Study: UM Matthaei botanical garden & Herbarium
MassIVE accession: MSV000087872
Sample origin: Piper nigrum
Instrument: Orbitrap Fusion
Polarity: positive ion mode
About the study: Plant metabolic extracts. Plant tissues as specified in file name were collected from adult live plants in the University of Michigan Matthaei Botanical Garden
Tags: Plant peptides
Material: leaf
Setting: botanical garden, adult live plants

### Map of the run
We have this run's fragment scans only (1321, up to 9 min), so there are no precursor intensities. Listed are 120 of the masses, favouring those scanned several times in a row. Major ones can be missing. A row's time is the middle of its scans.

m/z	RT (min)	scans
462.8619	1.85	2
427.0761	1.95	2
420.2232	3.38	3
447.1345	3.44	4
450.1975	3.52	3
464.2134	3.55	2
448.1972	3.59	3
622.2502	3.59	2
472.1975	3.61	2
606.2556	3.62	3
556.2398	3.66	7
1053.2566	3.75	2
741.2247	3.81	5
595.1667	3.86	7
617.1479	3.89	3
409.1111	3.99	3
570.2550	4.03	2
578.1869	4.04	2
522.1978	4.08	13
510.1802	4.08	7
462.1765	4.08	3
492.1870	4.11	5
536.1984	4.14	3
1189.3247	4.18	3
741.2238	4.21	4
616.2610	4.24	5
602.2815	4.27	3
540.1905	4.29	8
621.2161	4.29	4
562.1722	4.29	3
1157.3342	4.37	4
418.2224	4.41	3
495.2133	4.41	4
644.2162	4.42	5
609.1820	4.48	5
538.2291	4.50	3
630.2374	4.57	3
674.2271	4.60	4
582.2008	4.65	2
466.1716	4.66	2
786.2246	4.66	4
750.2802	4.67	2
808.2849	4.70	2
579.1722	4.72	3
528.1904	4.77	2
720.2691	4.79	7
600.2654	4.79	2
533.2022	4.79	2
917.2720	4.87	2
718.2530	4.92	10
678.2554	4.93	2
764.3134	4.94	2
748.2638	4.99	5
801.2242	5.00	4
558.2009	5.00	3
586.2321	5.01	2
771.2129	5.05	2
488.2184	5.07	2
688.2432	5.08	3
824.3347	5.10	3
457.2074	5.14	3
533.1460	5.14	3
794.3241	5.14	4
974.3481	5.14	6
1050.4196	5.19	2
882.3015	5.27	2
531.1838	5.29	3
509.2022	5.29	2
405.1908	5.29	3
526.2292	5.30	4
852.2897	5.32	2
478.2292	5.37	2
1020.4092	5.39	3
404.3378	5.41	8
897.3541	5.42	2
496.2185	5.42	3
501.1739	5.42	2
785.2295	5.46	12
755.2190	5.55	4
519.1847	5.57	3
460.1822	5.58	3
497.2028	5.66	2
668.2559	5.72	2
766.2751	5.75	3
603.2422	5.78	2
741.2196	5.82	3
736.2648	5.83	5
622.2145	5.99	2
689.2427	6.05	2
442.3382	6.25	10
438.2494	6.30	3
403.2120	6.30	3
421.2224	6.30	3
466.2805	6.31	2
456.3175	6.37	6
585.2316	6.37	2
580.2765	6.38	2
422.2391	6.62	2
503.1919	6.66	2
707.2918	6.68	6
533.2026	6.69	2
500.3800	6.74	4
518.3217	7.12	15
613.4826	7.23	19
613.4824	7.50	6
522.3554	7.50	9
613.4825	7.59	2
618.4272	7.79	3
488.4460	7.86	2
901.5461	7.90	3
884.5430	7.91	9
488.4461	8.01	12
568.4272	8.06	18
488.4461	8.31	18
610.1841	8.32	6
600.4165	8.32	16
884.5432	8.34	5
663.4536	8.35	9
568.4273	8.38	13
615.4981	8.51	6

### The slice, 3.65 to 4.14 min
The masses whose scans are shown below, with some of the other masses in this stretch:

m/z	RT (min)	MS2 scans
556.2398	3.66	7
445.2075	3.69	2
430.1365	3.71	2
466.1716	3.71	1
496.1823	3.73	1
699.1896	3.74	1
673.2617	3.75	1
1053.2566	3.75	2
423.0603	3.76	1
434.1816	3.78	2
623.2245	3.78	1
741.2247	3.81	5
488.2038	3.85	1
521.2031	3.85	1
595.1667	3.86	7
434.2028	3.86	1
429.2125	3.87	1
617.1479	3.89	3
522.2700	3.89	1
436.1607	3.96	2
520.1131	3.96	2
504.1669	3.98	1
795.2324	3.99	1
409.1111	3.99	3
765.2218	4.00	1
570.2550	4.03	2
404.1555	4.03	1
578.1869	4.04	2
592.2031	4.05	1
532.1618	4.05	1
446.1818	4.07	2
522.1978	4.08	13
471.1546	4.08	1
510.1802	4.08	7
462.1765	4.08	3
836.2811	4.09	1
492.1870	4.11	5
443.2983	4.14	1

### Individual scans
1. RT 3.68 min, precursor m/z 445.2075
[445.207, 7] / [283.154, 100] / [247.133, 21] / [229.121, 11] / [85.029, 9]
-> C21H33O10+; most likely C21H32O10 as [M+H]+. No structure assigned. Estimated probability 0.87.
Annotated peaks: 85.029 C4H5O2+ | 247.133 C15H19O3+ (C6H14O7 lost) | 283.154 C15H23O5+ (C6H10O5 lost) | 445.207 C21H33O10+ precursor

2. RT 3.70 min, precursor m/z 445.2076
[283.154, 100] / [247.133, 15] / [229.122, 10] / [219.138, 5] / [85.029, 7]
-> C21H33O10+; most likely C21H32O10 as [M+H]+. No structure assigned. Estimated probability 0.87.
Annotated peaks: 85.029 C4H5O2+ | 219.138 C14H19O2+ | 229.122 C15H17O2+ | 247.133 C15H19O3+ (C6H14O7 lost) | 283.154 C15H23O5+ (C6H10O5 lost)

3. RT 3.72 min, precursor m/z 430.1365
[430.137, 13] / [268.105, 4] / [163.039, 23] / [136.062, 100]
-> C19H20N5O7+; most likely C19H19N5O7 as [M+H]+. No structure assigned. Estimated probability 0.99.
Ranked candidates for C19H19N5O7 [M+H]+: Nc1ncnc2c1ncn2C1OC(COC(=O)C=Cc2ccc(O)c(O)c2)C(O)C1O (in silico) 23% | something else 77%
Annotated peaks: 136.062 C5H6N5+ | 163.039 C9H7O3+ | 268.105 C10H14N5O4+ (C9H6O3 lost) | 430.137 C19H20N5O7+ precursor

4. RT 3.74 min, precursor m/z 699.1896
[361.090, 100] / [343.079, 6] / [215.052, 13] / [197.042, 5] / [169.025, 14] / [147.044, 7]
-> Ion formula C32H36NaO16+; adduct and structure open. Estimated probability 1.00.
Annotated peaks: 147.044 C9H7O2+ | 169.025 C9H6NaO2+ | 197.042 C7H10NaO5+ | 215.052 C7H12NaO6+ | 343.079 C16H16NaO7+ | 361.090 C16H18NaO8+

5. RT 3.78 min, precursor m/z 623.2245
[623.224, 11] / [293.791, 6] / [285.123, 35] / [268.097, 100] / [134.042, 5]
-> Best ion formula, uncertain: C28H38NaO14+. What was isolated is the M+2 isotope of that ion.

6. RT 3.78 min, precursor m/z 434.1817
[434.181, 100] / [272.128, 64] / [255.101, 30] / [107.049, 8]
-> [M+H]+ of C22H27NO8; a weak lead is OCC1OC(Oc2ccc(CC3NCCc4cc(O)c(O)cc43)cc2)C(O)C(O)C1O or something close to it. Estimated probability 0.51. Class: Isoquinolines and derivatives.
Annotated peaks: 107.049 C7H7O+ | 255.101 C16H15O3+ (C6H13NO5 lost) | 272.128 C16H18NO3+ (C6H10O5 lost) | 434.181 C22H28NO8+ precursor

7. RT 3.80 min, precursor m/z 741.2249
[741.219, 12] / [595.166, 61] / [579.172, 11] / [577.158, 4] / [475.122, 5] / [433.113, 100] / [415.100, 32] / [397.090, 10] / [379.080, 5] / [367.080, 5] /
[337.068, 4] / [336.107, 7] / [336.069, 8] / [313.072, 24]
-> [M+H]+ of C33H40O19; a weak lead is CC1OC(OC2C(c3c(O)cc(OC4OC(CO)C(O)C(O)C4O)c4c(=O)cc(-c5ccc(O)cc5)oc34)OC(CO)C(O)C2O)C(O)C(O)C1O or something close to it. Estimated probability 0.65. Class: Flavonoids.
Annotated peaks: 313.072 C17H13O6+ | 367.080 C20H15O7+ | 379.080 C21H15O7+ | 433.113 C21H21O10+ | 475.122 C23H23O11+ | 577.158 C27H29O14+ (C6H12O5 lost) | 579.172 C27H31O14+ (C6H10O5 lost) | 595.166 C27H31O15+ (C6H10O4 lost) | 741.219 C33H41O19+ precursor

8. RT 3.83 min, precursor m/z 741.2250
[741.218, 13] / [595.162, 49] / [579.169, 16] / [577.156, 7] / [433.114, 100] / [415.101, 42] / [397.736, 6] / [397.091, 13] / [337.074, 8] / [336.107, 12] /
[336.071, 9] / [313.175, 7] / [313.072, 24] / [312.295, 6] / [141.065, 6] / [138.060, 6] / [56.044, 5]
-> [M+H]+ of C33H40O19; a weak lead is CC1OC(OC2C(c3c(O)cc(OC4OC(CO)C(O)C(O)C4O)c4c(=O)cc(-c5ccc(O)cc5)oc34)OC(CO)C(O)C2O)C(O)C(O)C1O or something close to it. Estimated probability 0.65.
Annotated peaks: 313.072 C17H13O6+ | 336.107 C13H20O10+• | 397.091 C21H17O8+ | 415.101 C21H19O9+ | 433.114 C21H21O10+ | 577.156 C27H29O14+ (C6H12O5 lost) | 579.169 C27H31O14+ (C6H10O5 lost) | 741.218 C33H41O19+ precursor

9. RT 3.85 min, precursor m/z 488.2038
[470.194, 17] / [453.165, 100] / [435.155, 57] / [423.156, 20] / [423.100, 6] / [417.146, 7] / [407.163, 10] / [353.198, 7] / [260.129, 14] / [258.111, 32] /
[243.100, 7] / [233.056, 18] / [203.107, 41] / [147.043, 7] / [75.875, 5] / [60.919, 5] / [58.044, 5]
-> Best ion formula, uncertain: C24H30N3O8+. Estimated probability 0.52.
Annotated peaks: 203.107 C13H15O2+ | 233.056 C11H9N2O4+ | 258.111 C12H18O6+• | 260.129 C15H18NO3+ | 407.163 C23H23N2O5+ | 417.146 C24H21N2O5+ | 423.156 C23H23N2O6+ | 435.155 C24H23N2O6+ (2 H2O + NH3 lost) | 453.165 C24H25N2O7+ (H2O + NH3 lost) | 470.194 C24H28N3O7+ (H2O lost)

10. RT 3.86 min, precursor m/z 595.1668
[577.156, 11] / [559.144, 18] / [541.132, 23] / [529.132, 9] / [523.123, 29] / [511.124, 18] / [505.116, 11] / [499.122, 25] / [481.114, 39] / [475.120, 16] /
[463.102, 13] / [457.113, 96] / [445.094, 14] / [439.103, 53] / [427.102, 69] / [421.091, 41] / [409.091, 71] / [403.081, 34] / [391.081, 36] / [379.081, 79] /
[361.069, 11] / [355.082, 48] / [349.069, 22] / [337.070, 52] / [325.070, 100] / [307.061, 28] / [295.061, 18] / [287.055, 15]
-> Putatively Vicenin 2 (C27H30O15, [M+H]+): C(O)C1OC(c2c(O)c(C3OC(CO)C(O)C(O)C3O)c(O)c3c(=O)cc(-c4ccc(O)cc4)oc23)C(O)C(O)C1O.
Annotated peaks: 287.055 C15H11O6+ | 295.061 C17H11O5+ | 307.061 C18H11O5+ | 325.070 C18H13O6+ | 337.070 C19H13O6+ | 355.082 C19H15O7+ | 427.102 C22H19O9+ (C5H12O6 lost) | 445.094 C25H17O8+ | 457.113 C23H21O10+ (C4H10O5 lost) | 463.102 C25H19O9+ | 481.114 C25H21O10+ | 499.122 C25H23O11+ | 505.116 C27H21O10+ | 511.124 C26H23O11+ | 523.123 C27H23O11+ | 541.132 C27H25O12+ (3 H2O lost) | 559.144 C27H27O13+ (2 H2O lost)

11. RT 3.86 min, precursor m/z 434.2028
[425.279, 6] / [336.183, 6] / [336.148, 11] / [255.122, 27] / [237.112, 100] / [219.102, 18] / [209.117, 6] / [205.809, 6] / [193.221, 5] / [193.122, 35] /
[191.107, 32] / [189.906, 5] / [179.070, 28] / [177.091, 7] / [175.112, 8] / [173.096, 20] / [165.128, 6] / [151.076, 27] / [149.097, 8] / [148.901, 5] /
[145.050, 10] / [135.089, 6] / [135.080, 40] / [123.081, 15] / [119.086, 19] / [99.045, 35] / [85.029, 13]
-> C19H32NO10+; most likely C19H28O10 as [M+NH4]+. No structure assigned. Estimated probability 0.82.
Annotated peaks: 85.029 C4H5O2+ | 99.045 C5H7O2+ | 119.086 C9H11+ | 123.081 C8H11O+ | 135.080 C9H11O+ | 145.050 C6H9O4+ | 149.097 C10H13O+ | 151.076 C9H11O2+ | 165.128 C11H17O+ | 173.096 C12H13O+ | 175.112 C12H15O+ | 177.091 C11H13O2+ | 179.070 C10H11O3+ | 191.107 C12H15O2+ | 193.122 C12H17O2+ | 209.117 C12H17O3+ | 219.102 C13H15O3+ | 237.112 C13H17O4+ (C6H15NO6 lost) | 255.122 C13H19O5+ (C6H13NO5 lost)

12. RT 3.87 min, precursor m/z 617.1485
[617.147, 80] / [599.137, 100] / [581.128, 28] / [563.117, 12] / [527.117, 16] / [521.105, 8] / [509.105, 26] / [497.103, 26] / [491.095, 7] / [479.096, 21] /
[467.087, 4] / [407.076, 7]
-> Appears at about the same time as scan 10, and together they fit one molecule, C27H30O15, as [M+H]+ there and [M+Na]+ here. Likely Vicenin 2, O=c1cc(-c2ccc(O)cc2)oc2c(C3OC(CO)C(O)C(O)C3O)c(O)c(C3OC(CO)C(O)C(O)C3O)c(O)c12 (C27H30O15, [M+Na]+). Estimated probability 0.83. Class: Flavonoids.
Ranked candidates for C27H30O15 [M+Na]+: Vicenin 2, O=c1cc(-c2ccc(O)cc2)oc2c(C3OC(CO)C(O)C(O)C3O)c(O)c(C3OC(CO)C(O)C(O)C3O)c(O)c12 83% | O=c1c(-c2ccc(O)cc2)coc2c(C3OC(CO)C(O)C(O)C3O)c(O)c(C3OC(CO)C(O)C(O)C3O)c(O)c12 4% | something else 13%
Annotated peaks: 407.076 C20H16NaO8+ | 509.105 C24H22NaO11+ (C3H8O4 lost) | 599.137 C27H28NaO14+ (H2O lost) | 617.147 C27H30NaO15+ precursor

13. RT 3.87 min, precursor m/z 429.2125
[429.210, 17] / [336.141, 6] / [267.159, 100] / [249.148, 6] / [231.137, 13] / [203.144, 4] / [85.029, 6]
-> Best ion formula, uncertain: C21H33O9+. Estimated probability 0.80.
Annotated peaks: 85.029 C4H5O2+ | 203.144 C14H19O+ | 249.148 C15H21O3+ (C6H12O6 lost) | 267.159 C15H23O4+ (C6H10O5 lost) | 429.210 C21H33O9+ precursor

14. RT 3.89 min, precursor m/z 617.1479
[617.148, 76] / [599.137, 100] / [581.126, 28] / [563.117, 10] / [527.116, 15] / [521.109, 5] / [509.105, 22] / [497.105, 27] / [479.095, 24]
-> Elutes with scan 10, and together they fit one molecule, C27H30O15, as [M+H]+ there and [M+Na]+ here. Likely Vicenin 2, O=c1cc(-c2ccc(O)cc2)oc2c(C3OC(CO)C(O)C(O)C3O)c(O)c(C3OC(CO)C(O)C(O)C3O)c(O)c12 (C27H30O15, [M+Na]+). Estimated probability 0.83.
Ranked candidates for C27H30O15 [M+Na]+: Vicenin 2, O=c1cc(-c2ccc(O)cc2)oc2c(C3OC(CO)C(O)C(O)C3O)c(O)c(C3OC(CO)C(O)C(O)C3O)c(O)c12 83% | O=c1c(-c2ccc(O)cc2)coc2c(C3OC(CO)C(O)C(O)C3O)c(O)c(C3OC(CO)C(O)C(O)C3O)c(O)c12 4% | something else 13%
Annotated peaks: 479.095 C23H20NaO10+ (C4H10O5 lost) | 497.105 C23H22NaO11+ (C4H8O4 lost) | 509.105 C24H22NaO11+ (C3H8O4 lost) | 527.116 C24H24NaO12+ (C3H6O3 lost) | 599.137 C27H28NaO14+ (H2O lost) | 617.148 C27H30NaO15+ precursor

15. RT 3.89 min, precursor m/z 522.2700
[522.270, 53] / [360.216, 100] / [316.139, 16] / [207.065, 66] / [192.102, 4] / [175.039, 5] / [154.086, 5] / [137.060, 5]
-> Candidate ion formulas, none certain: C27H40NO9+ 0.81. Assuming C27H40NO9+: assigned ions: 360.216 C21H30NO4+, 316.139 C14H22NO7+, 207.065 C11H11O4+, 192.102 C11H14NO2+, 175.039 C10H7O3+, 154.086 C8H12NO2+, 137.060 C8H9O2+. Precursor loses C6H10O5 to 360.216.

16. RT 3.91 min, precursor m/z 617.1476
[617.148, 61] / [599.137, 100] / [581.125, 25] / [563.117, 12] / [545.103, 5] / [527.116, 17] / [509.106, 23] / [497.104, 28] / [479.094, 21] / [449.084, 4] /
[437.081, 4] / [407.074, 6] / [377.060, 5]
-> Appears at about the same time as scan 10, and the two masses fit one molecule, C27H30O15, as [M+H]+ there and [M+Na]+ here. Likely Vicenin 2, O=c1cc(-c2ccc(O)cc2)oc2c(C3OC(CO)C(O)C(O)C3O)c(O)c(C3OC(CO)C(O)C(O)C3O)c(O)c12 (C27H30O15, [M+Na]+). Estimated probability 0.82.
Ranked candidates for C27H30O15 [M+Na]+: Vicenin 2, O=c1cc(-c2ccc(O)cc2)oc2c(C3OC(CO)C(O)C(O)C3O)c(O)c(C3OC(CO)C(O)C(O)C3O)c(O)c12 82% | O=c1c(-c2ccc(O)cc2)coc2c(C3OC(CO)C(O)C(O)C3O)c(O)c(C3OC(CO)C(O)C(O)C3O)c(O)c12 4% | something else 14%
Annotated peaks: 407.074 C20H16NaO8+ | 449.084 C22H18NaO9+ (C5H12O6 lost) | 479.094 C23H20NaO10+ (C4H10O5 lost) | 497.104 C23H22NaO11+ (C4H8O4 lost) | 527.116 C24H24NaO12+ (C3H6O3 lost) | 599.137 C27H28NaO14+ (H2O lost) | 617.148 C27H30NaO15+ precursor

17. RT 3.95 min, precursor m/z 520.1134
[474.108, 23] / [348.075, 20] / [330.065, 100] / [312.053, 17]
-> Candidate ion formulas, none certain: C25H24NNaO8P+ 0.13. Precursor loses CH2O2 to 474.108.

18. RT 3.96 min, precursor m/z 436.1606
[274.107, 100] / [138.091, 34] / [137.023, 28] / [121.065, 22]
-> Ion formula C21H26NO9+; adduct and structure open. Estimated probability 1.00.
Annotated peaks: 121.065 C8H9O+ | 137.023 C7H5O3+ | 138.091 C8H12NO+ | 274.107 C15H16NO4+ (C6H10O5 lost)

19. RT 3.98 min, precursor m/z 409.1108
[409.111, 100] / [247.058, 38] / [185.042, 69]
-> [M+Na]+ of C17H22O10; a weak lead is Sinapoylhexoside, COc1cc(C=CC(=O)OC2OC(CO)C(O)C(O)C2O)cc(OC)c1O or something close to it. Estimated probability 0.64.
Ranked candidates for C17H22O10 [M+Na]+: Sinapoylhexoside, COc1cc(C=CC(=O)OC2OC(CO)C(O)C(O)C2O)cc(OC)c1O 13% | Sinapic acid O-glucoside, COc1cc(C=CC(=O)O)cc(OC)c1OC1OC(CO)C(O)C(O)C1O 7% | something else 80%
Annotated peaks: 185.042 C6H10NaO5+ | 247.058 C11H12NaO5+ (C6H10O5 lost) | 409.111 C17H22NaO10+ precursor

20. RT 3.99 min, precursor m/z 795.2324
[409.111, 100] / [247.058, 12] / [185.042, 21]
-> Comes out with scan 19, and together they fit one molecule, C17H22O10, as [M+Na]+ there and [2M+Na]+ here. That would make the ion C34H44NaO20+.
Annotated peaks: 185.042 C6H10NaO5+ | 247.058 C11H12NaO5+ | 409.111 C17H22NaO10+

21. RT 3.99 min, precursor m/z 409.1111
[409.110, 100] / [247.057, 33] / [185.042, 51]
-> [M+Na]+ of C17H22O10; a weak lead is Sinapic acid O-glucoside, COc1cc(C=CC(=O)O)cc(OC)c1OC1OC(CO)C(O)C(O)C1O or something close to it. Estimated probability 0.50.
Annotated peaks: 185.042 C6H10NaO5+ | 247.057 C11H12NaO5+ (C6H10O5 lost) | 409.110 C17H22NaO10+ precursor

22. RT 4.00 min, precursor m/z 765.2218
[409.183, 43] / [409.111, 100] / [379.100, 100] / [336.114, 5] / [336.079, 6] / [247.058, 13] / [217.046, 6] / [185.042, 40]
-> Best ion formula, uncertain: C33H42NaO19+. Estimated probability 0.66.
Annotated peaks: 185.042 C6H10NaO5+ | 247.058 C11H12NaO5+ | 379.100 C16H20NaO9+ | 409.111 C17H22NaO10+ | 409.183 C19H30NaO8+

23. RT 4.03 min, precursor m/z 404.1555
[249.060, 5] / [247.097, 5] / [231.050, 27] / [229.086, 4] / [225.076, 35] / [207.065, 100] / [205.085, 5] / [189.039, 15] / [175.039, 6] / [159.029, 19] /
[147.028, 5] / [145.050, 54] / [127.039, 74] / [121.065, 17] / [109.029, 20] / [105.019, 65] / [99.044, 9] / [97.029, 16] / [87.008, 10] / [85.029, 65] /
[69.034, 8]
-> Appears at about the same time as scan 19, and together they fit one molecule, C17H22O10, as [M+Na]+ there and [M+NH4]+ here. Going by this scan only: [M+NH4]+ of C17H22O10; a weak lead is O=C(O)CC(=O)OCC1OC(OCCc2ccc(O)cc2)C(O)C(O)C1O or something close to it. Estimated probability 0.51.
Ranked candidates for C17H22O10 [M+NH4]+: O=C(O)CC(=O)OCC1OC(OCCc2ccc(O)cc2)C(O)C(O)C1O 23% | O=C(O)CC(=O)OCC1OC(Oc2ccc(CCO)cc2)C(O)C(O)C1O (in silico) 4% | something else 73%
Annotated peaks: 69.034 C4H5O+ | 85.029 C4H5O2+ | 87.008 C3H3O3+ | 97.029 C5H5O2+ | 99.044 C5H7O2+ | 105.019 C3H5O4+ | 109.029 C6H5O2+ | 121.065 C8H9O+ | 127.039 C6H7O3+ | 145.050 C6H9O4+ | 147.028 C5H7O5+ | 159.029 C6H7O5+ | 175.039 C10H7O3+ | 189.039 C7H9O6+ | 205.085 C12H13O3+ (C5H13NO7 lost) | 207.065 C11H11O4+ (C6H15NO6 lost) | 225.076 C11H13O5+ (C6H13NO5 lost) | 229.086 C14H13O3+ | 231.050 C9H11O7+ (C8H15NO3 lost) | 247.097 C14H15O4+ | 249.060 C9H13O8+ (C8H13NO2 lost)

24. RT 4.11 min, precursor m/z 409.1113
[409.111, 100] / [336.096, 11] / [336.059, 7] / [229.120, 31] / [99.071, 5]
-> [M+Na]+ of C17H22O10; a weak lead is O=C(O)CC(=O)OCC1OC(OCCc2ccc(O)cc2)C(O)C(O)C1O or something close to it. This scan alone may not settle the call. Estimated probability 0.51.
Ranked candidates for C17H22O10 [M+Na]+: O=C(O)CC(=O)OCC1OC(OCCc2ccc(O)cc2)C(O)C(O)C1O 40% | O=C(O)CC(=O)OCC1OC(Oc2ccc(CCO)cc2)C(O)C(O)C1O (in silico) 4% | something else 56%
Annotated peaks: 229.120 C13H18NaO2+ (C4H4O8 lost) | 409.111 C17H22NaO10+ precursor

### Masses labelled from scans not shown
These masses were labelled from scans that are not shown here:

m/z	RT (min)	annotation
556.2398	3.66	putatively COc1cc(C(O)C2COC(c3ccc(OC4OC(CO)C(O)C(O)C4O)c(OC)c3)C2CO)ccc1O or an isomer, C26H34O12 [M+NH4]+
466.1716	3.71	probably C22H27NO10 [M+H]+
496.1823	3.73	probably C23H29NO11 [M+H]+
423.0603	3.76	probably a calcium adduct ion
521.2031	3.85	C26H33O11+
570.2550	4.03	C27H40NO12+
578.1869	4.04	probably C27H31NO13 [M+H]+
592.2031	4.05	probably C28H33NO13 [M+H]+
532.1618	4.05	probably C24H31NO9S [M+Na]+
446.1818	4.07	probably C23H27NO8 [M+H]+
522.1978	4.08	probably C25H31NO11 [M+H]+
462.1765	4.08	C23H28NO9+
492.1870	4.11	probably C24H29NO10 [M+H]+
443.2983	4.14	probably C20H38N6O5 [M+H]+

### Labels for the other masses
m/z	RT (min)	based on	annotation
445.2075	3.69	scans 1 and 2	probably C21H32O10 [M+H]+
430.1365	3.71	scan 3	probably C19H19N5O7 [M+H]+
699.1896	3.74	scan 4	C32H36NaO16+
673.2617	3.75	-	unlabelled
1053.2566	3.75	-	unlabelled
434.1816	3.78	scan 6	tentatively OCC1OC(Oc2ccc(CC3NCCc4cc(O)c(O)cc43)cc2)C(O)C(O)C1O or an isomer, C22H27NO8 [M+H]+
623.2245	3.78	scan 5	perhaps an isotope peak of C28H38NaO14+
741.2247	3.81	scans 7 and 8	tentatively CC1OC(OC2C(c3c(O)cc(OC4OC(CO)C(O)C(O)C4O)c4c(=O)cc(-c5ccc(O)cc5)oc34)OC(CO)C(O)C2O)C(O)C(O)C1O or an isomer, C33H40O19 [M+H]+
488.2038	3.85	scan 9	tentatively C24H30N3O8+
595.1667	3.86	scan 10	putatively Vicenin 2, C27H30O15 [M+H]+
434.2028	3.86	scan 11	probably C19H28O10 [M+NH4]+
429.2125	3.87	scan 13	tentatively C21H33O9+
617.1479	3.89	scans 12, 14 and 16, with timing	probably [M+Na]+ of the molecule that gives 595.1667 (putatively Vicenin 2)
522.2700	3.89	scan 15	unlabelled
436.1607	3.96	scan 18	C21H26NO9+
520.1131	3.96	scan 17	unlabelled
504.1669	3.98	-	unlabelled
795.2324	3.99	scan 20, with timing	probably [2M+Na]+ of the molecule that gives 404.1555 (C17H22O10)
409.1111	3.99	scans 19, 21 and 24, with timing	tentatively Sinapoylhexoside or an isomer, C17H22O10 [M+Na]+, though it may just be [M+Na]+ of the molecule that gives 404.1555 (C17H22O10)
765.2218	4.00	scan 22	tentatively C33H42NaO19+
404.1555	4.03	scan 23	tentatively O=C(O)CC(=O)OCC1OC(OCCc2ccc(O)cc2)C(O)C(O)C1O or an isomer, C17H22O10 [M+NH4]+
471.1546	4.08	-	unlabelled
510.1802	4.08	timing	probably [M+H]+ of the molecule that gives 532.1618 (C24H31NO9S)
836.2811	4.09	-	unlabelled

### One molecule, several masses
- At 3.86 min, 2 masses probably come from one molecule, putatively Vicenin 2 (C27H30O15): 595.1667 [M+H]+ and 617.1479 [M+Na]+.
- At 4.03 min, 2 masses probably come from one molecule, tentatively O=C(O)CC(=O)OCC1OC(OCCc2ccc(O)cc2)C(O)C(O)C1O or an isomer (C17H22O10): 404.1555 [M+NH4]+ and 795.2324 [2M+Na]+.
- At 4.05 min, 2 masses probably come from one molecule, C24H31NO9S: 532.1618 [M+Na]+ and 510.1802 [M+H]+.